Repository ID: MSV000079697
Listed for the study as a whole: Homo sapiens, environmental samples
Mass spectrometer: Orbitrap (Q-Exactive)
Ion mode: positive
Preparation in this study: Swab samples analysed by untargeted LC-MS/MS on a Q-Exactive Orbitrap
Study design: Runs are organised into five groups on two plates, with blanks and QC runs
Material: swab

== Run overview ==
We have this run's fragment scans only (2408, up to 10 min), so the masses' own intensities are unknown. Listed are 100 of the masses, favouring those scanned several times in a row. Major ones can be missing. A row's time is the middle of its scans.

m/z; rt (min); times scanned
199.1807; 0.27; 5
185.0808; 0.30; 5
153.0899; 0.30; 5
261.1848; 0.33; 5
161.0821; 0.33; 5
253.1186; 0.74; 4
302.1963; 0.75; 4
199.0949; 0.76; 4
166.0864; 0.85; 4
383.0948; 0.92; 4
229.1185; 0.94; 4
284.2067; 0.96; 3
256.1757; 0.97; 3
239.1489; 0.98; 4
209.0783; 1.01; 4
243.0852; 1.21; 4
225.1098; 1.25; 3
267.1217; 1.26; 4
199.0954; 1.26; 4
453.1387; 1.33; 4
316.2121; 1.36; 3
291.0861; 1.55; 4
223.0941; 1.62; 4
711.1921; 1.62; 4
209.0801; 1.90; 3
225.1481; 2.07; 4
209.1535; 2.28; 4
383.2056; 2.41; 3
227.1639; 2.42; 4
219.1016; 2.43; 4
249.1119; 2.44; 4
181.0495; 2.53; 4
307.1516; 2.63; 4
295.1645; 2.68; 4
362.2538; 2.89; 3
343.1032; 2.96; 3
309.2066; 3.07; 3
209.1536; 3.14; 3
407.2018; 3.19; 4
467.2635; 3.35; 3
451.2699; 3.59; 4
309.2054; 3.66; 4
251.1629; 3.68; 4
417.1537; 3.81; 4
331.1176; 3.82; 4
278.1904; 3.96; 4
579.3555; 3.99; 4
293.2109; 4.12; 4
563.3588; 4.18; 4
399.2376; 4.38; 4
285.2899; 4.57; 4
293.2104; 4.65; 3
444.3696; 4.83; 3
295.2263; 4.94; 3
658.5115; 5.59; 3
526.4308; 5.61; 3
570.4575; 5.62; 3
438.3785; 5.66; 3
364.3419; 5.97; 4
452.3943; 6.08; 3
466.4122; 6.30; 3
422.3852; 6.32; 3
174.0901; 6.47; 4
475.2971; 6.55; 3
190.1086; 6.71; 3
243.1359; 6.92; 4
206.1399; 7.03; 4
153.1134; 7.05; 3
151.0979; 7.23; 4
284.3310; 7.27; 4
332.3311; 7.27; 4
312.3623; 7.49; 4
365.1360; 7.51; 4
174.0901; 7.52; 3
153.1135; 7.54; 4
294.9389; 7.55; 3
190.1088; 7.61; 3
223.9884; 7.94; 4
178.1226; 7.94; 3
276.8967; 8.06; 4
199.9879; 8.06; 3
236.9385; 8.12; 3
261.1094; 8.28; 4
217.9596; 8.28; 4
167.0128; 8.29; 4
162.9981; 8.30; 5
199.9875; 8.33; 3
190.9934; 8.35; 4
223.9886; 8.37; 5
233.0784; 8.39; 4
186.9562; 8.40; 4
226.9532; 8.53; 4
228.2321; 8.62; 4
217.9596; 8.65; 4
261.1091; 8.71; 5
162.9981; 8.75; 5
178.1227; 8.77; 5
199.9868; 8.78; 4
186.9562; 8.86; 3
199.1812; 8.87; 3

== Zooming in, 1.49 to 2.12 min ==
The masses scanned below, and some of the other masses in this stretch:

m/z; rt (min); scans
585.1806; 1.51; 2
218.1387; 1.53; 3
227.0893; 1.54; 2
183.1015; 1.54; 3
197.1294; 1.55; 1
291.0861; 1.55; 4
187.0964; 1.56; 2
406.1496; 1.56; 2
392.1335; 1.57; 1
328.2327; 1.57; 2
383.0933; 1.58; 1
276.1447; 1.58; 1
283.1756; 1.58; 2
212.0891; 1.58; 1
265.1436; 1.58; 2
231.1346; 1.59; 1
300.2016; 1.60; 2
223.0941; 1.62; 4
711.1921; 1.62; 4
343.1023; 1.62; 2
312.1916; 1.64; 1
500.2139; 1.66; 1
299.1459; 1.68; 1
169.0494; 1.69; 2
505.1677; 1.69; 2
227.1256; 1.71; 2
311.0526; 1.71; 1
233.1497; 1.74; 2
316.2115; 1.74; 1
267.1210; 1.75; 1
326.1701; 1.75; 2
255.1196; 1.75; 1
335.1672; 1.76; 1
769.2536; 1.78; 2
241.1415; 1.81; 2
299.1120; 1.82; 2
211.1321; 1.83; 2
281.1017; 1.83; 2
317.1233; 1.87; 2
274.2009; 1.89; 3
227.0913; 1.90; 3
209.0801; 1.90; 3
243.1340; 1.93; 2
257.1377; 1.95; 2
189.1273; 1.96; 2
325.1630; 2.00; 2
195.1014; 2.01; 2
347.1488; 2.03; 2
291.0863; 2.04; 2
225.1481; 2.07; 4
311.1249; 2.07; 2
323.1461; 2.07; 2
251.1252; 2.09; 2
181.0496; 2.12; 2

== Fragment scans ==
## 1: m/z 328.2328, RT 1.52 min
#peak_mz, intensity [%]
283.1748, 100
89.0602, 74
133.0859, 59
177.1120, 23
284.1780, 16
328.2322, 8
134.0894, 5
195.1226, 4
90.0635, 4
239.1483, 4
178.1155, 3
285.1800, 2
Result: [M+NH4]+ of C14H30O7; best candidate, uncertain: CCOCCOCCOCCOCCOCCOCCO. Estimated probability 0.62. Likely class: Organooxygen compounds.
Assigned peaks:
- 89.0602 = C4H9O2+
- 133.0859 = C6H13O3+
- 177.1120 = C8H17O4+
- 195.1226 = C8H19O5+
- 283.1748 = C12H27O7+ (C2H7N lost)
- 328.2322 = C14H34NO7+ (precursor)
Chance of each structure for C14H30O7 [M+NH4]+:
- CCOCCOCCOCCOCCOCCOCCO (0.62)
- something else (0.38)

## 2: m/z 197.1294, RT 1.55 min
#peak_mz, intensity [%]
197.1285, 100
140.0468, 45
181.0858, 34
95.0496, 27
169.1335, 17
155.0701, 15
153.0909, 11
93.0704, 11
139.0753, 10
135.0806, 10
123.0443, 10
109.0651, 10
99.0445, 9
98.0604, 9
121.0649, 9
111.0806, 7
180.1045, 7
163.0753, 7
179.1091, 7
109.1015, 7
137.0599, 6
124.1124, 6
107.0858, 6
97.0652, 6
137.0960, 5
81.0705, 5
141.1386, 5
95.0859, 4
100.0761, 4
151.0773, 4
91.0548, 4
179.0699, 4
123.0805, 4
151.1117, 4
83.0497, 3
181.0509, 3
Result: Best ion formula, uncertain: C10H17N2O2+. Estimated probability 0.83.
Assigned peaks:
- 81.0705 = C6H9+
- 83.0497 = C5H7O+
- 91.0548 = C7H7+
- 93.0704 = C7H9+
- 95.0496 = C6H7O+
- 95.0859 = C7H11+
- 97.0652 = C6H9O+
- 98.0604 = C5H8NO+ (C5H9NO lost)
- 99.0445 = C5H7O2+ (C5H10N2 lost)
- 100.0761 = C5H10NO+ (C5H7NO lost)
- 107.0858 = C8H11+ (C2H6N2O2 lost)
- 109.0651 = C7H9O+ (C3H8N2O lost)
- 109.1015 = C8H13+ (C2H4N2O2 lost)
- 111.0806 = C7H11O+ (C3H6N2O lost)
- 121.0649 = C8H9O+ (C2H8N2O lost)
- 123.0443 = C7H7O2+ (C3H10N2 lost)
- 124.1124 = C8H14N+ (C2H3NO2 lost)
- 135.0806 = C9H11O+ (CH6N2O lost)
- 137.0599 = C8H9O2+ (C2H8N2 lost)
- 137.0960 = C9H13O+ (CH4N2O lost)
- 139.0753 = C8H11O2+ (C2H6N2 lost)
- 141.1386 = C8H17N2+ (C2O2 lost)
- 153.0909 = C9H13O2+ (CH4N2 lost)
- 169.1335 = C9H17N2O+ (CO lost)
- 197.1285 = C10H17N2O2+ (precursor)

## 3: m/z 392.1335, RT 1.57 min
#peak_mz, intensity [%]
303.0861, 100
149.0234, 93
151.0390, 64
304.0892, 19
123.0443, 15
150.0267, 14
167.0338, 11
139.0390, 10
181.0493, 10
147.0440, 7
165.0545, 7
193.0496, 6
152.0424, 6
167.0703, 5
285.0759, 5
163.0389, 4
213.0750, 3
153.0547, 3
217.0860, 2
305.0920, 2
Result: Likely formula C19H18O8 ([M+NH4]+, ion C19H22NO8+). Estimated probability 0.89.
Assigned peaks:
- 123.0443 = C7H7O2+
- 139.0390 = C7H7O3+
- 147.0440 = C9H7O2+
- 149.0234 = C8H5O3+
- 151.0390 = C8H7O3+
- 163.0389 = C9H7O3+
- 165.0545 = C9H9O3+
- 167.0338 = C8H7O4+
- 167.0703 = C9H11O3+
- 181.0493 = C9H9O4+
- 193.0496 = C10H9O4+
- 285.0759 = C16H13O5+
- 303.0861 = C16H15O6+ (C3H7NO2 lost)

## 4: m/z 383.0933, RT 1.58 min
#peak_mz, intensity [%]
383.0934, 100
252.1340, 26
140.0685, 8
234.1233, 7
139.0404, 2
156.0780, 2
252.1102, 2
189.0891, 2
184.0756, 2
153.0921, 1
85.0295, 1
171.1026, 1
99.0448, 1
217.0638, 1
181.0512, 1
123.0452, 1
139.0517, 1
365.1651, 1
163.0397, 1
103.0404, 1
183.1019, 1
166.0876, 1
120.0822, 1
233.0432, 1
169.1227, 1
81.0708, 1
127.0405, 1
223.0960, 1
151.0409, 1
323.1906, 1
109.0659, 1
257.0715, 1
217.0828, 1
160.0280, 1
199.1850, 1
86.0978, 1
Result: Best ion formula, uncertain: C15H20NaO10+. This scan alone may not settle the call.

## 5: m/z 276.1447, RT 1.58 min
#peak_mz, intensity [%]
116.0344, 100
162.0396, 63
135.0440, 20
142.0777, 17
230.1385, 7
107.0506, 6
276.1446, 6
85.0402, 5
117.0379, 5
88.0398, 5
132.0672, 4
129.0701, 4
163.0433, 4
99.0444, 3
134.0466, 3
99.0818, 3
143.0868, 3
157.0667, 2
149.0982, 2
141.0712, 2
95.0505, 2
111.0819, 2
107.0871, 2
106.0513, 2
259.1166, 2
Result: Best ion formula, uncertain: C12H22NO6+. Estimated probability 0.69.
Assigned peaks:
- 88.0398 = C3H6NO2+
- 116.0344 = C4H6NO3+
- 129.0701 = C10H9+
- 135.0440 = C8H7O2+
- 142.0777 = C11H10+•
- 162.0396 = C5H8NO5+
- 230.1385 = C11H20NO4+ (CH2O2 lost)
- 276.1446 = C12H22NO6+ (precursor)

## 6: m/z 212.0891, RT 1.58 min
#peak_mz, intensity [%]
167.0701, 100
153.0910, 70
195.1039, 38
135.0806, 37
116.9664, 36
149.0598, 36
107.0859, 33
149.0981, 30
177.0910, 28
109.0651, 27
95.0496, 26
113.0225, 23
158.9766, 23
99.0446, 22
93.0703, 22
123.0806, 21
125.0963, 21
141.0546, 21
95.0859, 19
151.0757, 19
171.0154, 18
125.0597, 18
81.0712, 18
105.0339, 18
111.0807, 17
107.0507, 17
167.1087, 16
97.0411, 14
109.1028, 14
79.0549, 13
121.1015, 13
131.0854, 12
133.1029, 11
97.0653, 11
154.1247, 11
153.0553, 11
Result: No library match. No formula scored well. Low-mass fragments fit 111.0807 C7H11O+, 99.0446 C5H7O2+, 97.0653 C6H9O+.

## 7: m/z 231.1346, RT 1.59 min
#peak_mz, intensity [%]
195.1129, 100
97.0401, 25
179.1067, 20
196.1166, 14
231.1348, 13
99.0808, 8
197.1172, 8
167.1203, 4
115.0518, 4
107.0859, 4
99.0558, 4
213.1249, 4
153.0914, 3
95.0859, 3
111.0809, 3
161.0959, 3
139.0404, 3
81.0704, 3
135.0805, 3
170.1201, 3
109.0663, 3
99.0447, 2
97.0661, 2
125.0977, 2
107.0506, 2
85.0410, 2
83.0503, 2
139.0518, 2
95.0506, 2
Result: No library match. Candidate ion formulas, none certain: C10H19N2O4+ 0.68. Top candidate: [M+H]+ of C10H18N2O4. Assuming C10H19N2O4+: fragments: 195.1129 C10H15N2O2+, 99.0808 C6H11O+, 97.0401 C4H5N2O+. Mass differences fit 2 H2O to 195.1129.

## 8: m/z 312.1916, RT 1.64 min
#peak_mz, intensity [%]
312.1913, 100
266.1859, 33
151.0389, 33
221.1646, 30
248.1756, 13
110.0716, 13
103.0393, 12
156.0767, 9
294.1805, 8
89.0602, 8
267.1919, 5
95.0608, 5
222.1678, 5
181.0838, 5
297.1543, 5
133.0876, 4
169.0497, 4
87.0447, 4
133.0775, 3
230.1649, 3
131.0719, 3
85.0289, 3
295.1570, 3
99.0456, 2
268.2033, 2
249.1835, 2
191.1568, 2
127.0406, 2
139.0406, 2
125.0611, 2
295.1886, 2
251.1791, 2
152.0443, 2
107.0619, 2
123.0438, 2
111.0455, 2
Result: Likely formula C15H25N3O4 ([M+H]+, ion C15H26N3O4+). Estimated probability 0.89. Likely class: Carboxylic acids and derivatives.
Assigned peaks:
- 85.0289 = C4H5O2+
- 87.0447 = C4H7O2+
- 95.0608 = C5H7N2+
- 103.0393 = C4H7O3+
- 110.0716 = C5H8N3+
- 123.0438 = C7H7O2+
- 151.0389 = C8H7O3+
- 156.0767 = C6H10N3O2+
- 169.0497 = C8H9O4+
- 181.0838 = C8H11N3O2+•
- 221.1646 = C13H21N2O+ (C2H5NO3 lost)
- 230.1649 = C14H20N3+
- 248.1756 = C14H22N3O+ (CH2O2 + H2O lost)
- 266.1859 = C14H24N3O2+ (CH2O2 lost)
- 268.2033 = C14H26N3O2+ (CO2 lost)
- 294.1805 = C15H24N3O3+ (H2O lost)
- 312.1913 = C15H26N3O4+ (precursor)

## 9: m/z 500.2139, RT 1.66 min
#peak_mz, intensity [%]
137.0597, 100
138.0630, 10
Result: Likely formula C23H30O11 ([M+NH4]+, ion C23H34NO11+). Estimated probability 0.99.
Assigned peaks:
- 137.0597 = C8H9O2+
Chance of each structure for C23H30O11 [M+NH4]+:
- Hovetrichoside A, COc1cc(C(CO)C(OC2OC(CO)C(O)C(O)C2O)c2ccc(O)c(OC)c2)ccc1O (0.12)
- COc1cc(C(CO)C(O)c2ccc(OC3OC(CO)C(O)C(O)C3O)c(OC)c2)ccc1O (0.11)
- something else (0.77)

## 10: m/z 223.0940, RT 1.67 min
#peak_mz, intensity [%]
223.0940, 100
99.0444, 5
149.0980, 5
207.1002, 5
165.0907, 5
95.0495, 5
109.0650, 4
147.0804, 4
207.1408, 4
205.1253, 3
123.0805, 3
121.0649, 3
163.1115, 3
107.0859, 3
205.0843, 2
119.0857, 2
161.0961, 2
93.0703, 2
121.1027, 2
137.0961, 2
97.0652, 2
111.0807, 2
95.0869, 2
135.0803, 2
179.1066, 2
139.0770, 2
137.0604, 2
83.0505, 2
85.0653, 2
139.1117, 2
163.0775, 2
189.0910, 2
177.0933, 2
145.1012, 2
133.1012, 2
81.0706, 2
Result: Likely formula C10H16O4 ([M+Na]+, ion C10H16NaO4+). Estimated probability 0.88.
Assigned peaks:
- 81.0706 = C6H9+
- 85.0653 = C5H9O+
- 93.0703 = C7H9+
- 95.0495 = C6H7O+
- 97.0652 = C6H9O+
- 99.0444 = C5H7O2+
- 107.0859 = C8H11+
- 109.0650 = C7H9O+
- 111.0807 = C7H11O+
- 119.0857 = C9H11+
- 121.0649 = C8H9O+
- 135.0803 = C9H11O+
- 137.0604 = C8H9O2+
- 137.0961 = C9H13O+ (CH3NaO3 lost)
- 139.1117 = C9H15O+ (CHNaO3 lost)
- 147.0804 = C10H11O+
- 165.0907 = C10H13O2+
- 205.0843 = C10H14NaO3+ (H2O lost)
- 223.0940 = C10H16NaO4+ (precursor)

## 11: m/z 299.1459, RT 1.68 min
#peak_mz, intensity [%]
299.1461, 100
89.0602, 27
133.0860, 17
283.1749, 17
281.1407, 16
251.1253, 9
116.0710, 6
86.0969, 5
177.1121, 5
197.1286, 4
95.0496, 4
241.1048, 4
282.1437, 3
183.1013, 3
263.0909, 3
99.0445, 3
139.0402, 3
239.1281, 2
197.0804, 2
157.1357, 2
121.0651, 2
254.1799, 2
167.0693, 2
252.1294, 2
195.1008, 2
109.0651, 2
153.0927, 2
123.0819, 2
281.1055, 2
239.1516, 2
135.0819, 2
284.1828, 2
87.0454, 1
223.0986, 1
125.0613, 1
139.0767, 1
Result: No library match. No formula scored well. Low-mass fragments fit 133.0860 C6H13O3+, 121.0651 C8H9O+, 116.0710 C5H10NO2+, 109.0651 C7H9O+, 99.0445 C5H7O2+, 95.0496 C6H7O+, 89.0602 C4H9O2+, 86.0969 C5H12N+.

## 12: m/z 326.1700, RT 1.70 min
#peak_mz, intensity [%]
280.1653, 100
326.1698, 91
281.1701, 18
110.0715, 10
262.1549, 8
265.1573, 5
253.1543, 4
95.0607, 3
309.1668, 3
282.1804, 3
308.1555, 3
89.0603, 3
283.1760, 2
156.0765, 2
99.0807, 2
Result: Likely formula C15H23N3O5 ([M+H]+, ion C15H24N3O5+). Estimated probability 0.82. Likely class: Carboxylic acids and derivatives.
Assigned peaks:
- 110.0715 = C5H8N3+
- 262.1549 = C14H20N3O2+ (CH2O2 + H2O lost)
- 280.1653 = C14H22N3O3+ (CH2O2 lost)
- 326.1698 = C15H24N3O5+ (precursor)
Chance of each structure for C15H23N3O5 [M+H]+:
- O=C(O)CCCCCCCC(=O)NC(Cc1cnc[nH]1)C(=O)O (in silico) (0.20)
- something else (0.80)

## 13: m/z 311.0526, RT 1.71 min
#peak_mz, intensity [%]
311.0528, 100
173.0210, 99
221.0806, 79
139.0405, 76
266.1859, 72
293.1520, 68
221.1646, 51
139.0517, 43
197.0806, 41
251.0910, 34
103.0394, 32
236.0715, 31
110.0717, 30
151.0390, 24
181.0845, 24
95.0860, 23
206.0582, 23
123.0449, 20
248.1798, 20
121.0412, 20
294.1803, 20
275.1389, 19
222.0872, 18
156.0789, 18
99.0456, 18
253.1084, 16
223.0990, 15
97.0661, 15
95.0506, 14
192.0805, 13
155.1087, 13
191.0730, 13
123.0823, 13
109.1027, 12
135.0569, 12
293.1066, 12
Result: Composition C15H12NaO6+; not identified further. Another ion of the same compound would help confirm this.

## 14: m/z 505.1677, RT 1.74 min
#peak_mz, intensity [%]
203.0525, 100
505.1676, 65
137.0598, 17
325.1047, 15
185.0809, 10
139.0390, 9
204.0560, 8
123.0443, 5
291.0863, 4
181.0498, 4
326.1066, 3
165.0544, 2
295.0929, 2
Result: Elutes with scan 9, and together they fit one molecule, C23H30O11, as [M+NH4]+ there and [M+Na]+ here. C23H30O11, [M+Na]+: Hovetrichoside A or an isomer (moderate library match). COc1cc(C(CO)C(OC2OC(CO)C(O)C(O)C2O)c2ccc(O)c(OC)c2)ccc1O. Class: Stilbenes.
Assigned peaks:
- 137.0598 = C8H9O2+
- 203.0525 = C6H12NaO6+
- 325.1047 = C17H18NaO5+
- 505.1676 = C23H30NaO11+ (precursor)

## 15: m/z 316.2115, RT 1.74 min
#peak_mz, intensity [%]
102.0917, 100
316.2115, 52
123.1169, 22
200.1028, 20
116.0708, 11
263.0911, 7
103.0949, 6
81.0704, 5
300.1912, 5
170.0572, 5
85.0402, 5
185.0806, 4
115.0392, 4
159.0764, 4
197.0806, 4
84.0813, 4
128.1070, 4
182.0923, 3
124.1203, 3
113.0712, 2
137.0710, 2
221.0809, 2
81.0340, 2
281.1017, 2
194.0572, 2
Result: Likely formula C16H29NO5 ([M+H]+, ion C16H30NO5+). Estimated probability 0.85.
Assigned peaks:
- 81.0704 = C6H9+
- 102.0917 = C5H12NO+
- 115.0392 = C5H7O3+
- 116.0708 = C5H10NO2+
- 123.1169 = C9H15+
- 185.0806 = C9H13O4+
- 316.2115 = C16H30NO5+ (precursor)
Chance of each structure for C16H29NO5 [M+H]+:
- COC(=O)CCC(=O)OCCN1C(C)(C)CC(O)CC1(C)C (0.13)
- something else (0.87)

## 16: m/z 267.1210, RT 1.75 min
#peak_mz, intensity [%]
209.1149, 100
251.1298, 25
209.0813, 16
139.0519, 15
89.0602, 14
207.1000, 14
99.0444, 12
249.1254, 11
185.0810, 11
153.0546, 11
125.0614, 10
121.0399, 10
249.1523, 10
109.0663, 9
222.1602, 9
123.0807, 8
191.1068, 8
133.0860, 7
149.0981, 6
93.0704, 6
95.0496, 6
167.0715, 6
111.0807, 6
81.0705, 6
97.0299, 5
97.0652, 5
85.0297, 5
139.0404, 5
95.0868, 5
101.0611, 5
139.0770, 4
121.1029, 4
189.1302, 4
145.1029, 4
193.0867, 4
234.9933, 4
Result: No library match. No formula scored well. Mass differences fit C2H4O2 to 207.1000. Low-mass fragments fit 133.0860 C6H13O3+, 111.0807 C7H11O+, 99.0444 C5H7O2+, 97.0652 C6H9O+, 95.0496 C6H7O+, 93.0704 C7H9+, 89.0602 C4H9O2+, 81.0705 C6H9+.

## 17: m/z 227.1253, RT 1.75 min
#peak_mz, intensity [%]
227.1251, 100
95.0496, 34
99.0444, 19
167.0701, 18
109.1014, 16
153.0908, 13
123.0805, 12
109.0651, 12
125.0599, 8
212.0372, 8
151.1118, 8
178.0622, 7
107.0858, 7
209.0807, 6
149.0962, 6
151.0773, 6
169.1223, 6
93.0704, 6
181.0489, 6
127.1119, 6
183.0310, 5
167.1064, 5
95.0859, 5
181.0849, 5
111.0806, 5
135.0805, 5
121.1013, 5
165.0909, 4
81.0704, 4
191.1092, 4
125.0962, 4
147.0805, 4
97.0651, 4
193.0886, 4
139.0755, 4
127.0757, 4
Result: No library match. No formula scored well. Mass differences fit C2H6O to 181.0849. Low-mass fragments fit 127.1119 C8H15O+.

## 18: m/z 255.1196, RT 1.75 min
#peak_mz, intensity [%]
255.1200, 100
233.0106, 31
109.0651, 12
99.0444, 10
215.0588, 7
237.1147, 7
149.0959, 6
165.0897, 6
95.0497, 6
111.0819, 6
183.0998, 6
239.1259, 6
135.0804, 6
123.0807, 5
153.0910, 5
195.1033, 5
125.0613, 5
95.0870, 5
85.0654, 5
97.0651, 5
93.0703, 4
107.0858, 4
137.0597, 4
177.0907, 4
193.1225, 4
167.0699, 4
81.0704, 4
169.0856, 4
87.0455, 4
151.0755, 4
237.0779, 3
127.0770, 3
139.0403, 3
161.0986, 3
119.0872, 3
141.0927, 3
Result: Best ion formula, uncertain: C11H20NaO5+. Another ion of the same compound would help confirm this. Estimated probability 0.77.
Assigned peaks:
- 81.0704 = C6H9+
- 85.0654 = C5H9O+
- 93.0703 = C7H9+
- 95.0497 = C6H7O+
- 97.0651 = C6H9O+
- 99.0444 = C5H7O2+
- 107.0858 = C8H11+
- 109.0651 = C7H9O+
- 135.0804 = C9H11O+
- 137.0597 = C8H9O2+
- 149.0959 = C10H13O+
- 151.0755 = C9H11O2+
- 153.0910 = C9H13O2+
- 165.0897 = C8H14NaO2+ (C3H6O3 lost)
- 167.0699 = C9H11O3+
- 169.0856 = C9H13O3+
- 177.0907 = C11H13O2+
- 183.0998 = C8H16NaO3+ (C3H4O2 lost)
- 255.1200 = C11H20NaO5+ (precursor)

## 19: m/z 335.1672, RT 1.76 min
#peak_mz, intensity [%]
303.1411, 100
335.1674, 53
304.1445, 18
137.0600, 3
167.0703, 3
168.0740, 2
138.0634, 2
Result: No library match. Candidate ion formulas, none certain: C19H27O3S+ 0.35. Mass differences fit CH4O to 303.1411.

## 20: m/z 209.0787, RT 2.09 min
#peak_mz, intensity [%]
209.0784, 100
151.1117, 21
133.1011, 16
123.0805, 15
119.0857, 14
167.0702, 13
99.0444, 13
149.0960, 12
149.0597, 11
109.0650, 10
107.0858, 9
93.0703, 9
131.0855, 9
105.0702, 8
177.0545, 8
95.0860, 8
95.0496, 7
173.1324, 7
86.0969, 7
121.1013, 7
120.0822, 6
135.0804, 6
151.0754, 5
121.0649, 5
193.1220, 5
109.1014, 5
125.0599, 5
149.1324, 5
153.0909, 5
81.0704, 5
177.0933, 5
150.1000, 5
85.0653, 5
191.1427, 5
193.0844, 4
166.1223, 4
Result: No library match. No formula scored well. Low-mass fragments fit 125.0599 C7H9O2+, 109.1014 C8H13+, 109.0650 C7H9O+, 107.0858 C8H11+, 99.0444 C5H7O2+, 95.0860 C7H11+, 95.0496 C6H7O+, 93.0703 C7H9+, 85.0653 C5H9O+, 81.0704 C6H9+.

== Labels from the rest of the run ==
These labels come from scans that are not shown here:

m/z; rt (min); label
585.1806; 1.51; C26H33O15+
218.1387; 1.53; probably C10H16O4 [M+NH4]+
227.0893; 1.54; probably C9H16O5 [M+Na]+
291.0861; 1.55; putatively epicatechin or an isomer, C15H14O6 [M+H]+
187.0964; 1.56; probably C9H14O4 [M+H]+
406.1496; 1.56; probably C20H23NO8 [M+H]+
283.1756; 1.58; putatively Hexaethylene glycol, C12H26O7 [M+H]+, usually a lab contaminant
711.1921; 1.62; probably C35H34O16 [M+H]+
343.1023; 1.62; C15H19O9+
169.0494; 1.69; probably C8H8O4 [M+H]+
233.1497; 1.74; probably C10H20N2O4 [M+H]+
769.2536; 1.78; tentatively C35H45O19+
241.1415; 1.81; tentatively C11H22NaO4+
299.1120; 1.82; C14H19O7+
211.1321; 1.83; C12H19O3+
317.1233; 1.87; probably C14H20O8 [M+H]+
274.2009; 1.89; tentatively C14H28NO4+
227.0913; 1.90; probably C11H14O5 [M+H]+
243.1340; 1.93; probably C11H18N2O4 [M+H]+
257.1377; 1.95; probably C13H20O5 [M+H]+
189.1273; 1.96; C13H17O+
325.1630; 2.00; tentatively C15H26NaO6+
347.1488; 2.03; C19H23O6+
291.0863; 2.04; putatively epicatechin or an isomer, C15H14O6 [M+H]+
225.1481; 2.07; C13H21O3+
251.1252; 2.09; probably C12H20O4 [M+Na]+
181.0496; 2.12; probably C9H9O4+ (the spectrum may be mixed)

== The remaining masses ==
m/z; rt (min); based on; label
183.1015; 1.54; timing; probably [M+H-H2O]+ of the molecule that gives 223.0941 (C10H16O4)
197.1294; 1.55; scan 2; tentatively C10H17N2O2+
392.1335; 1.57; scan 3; probably C19H18O8 [M+NH4]+
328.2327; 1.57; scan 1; tentatively CCOCCOCCOCCOCCOCCOCCO, C14H30O7 [M+NH4]+, usually a lab contaminant
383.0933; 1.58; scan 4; tentatively C15H20NaO10+
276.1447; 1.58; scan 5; tentatively C12H22NO6+
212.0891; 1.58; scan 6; not assigned
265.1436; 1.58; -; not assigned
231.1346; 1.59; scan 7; not assigned
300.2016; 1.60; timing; probably [M+NH4]+ of the molecule that gives 283.1756 (putatively Hexaethylene glycol), usually a lab contaminant
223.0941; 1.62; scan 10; probably C10H16O4 [M+Na]+
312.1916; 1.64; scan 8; probably C15H25N3O4 [M+H]+
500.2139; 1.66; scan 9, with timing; probably [M+NH4]+ of the molecule that gives 505.1677 (tentatively Hovetrichoside A or an isomer)
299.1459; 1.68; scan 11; not assigned
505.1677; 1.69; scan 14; tentatively Hovetrichoside A or an isomer, C23H30O11 [M+Na]+
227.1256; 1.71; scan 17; not assigned
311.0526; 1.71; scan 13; probably C15H12NaO6+
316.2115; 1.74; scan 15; probably C16H29NO5 [M+H]+
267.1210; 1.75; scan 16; not assigned
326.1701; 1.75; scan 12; probably C15H23N3O5 [M+H]+
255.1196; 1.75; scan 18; tentatively C11H20NaO5+
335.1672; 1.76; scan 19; not assigned
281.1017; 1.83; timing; probably [M+H-2H2O]+ of the molecule that gives 317.1233 (C14H20O8)
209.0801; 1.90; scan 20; not assigned
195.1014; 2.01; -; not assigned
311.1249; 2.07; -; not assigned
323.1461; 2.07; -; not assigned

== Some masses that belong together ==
- At 1.58 min, 2 masses probably come from one molecule, putatively Hexaethylene glycol (C12H26O7), usually a lab contaminant: 283.1756 [M+H]+ and 300.2016 [M+NH4]+.
- At 1.62 min, 2 masses probably come from one molecule, C10H16O4: 223.0941 [M+Na]+ and 183.1015 [M+H-H2O]+.
- At 1.69 min, 2 masses probably come from one molecule, tentatively Hovetrichoside A or an isomer (C23H30O11): 505.1677 [M+Na]+ and 500.2139 [M+NH4]+.
- At 1.87 min, 2 masses probably come from one molecule, C14H20O8: 317.1233 [M+H]+ and 281.1017 [M+H-2H2O]+.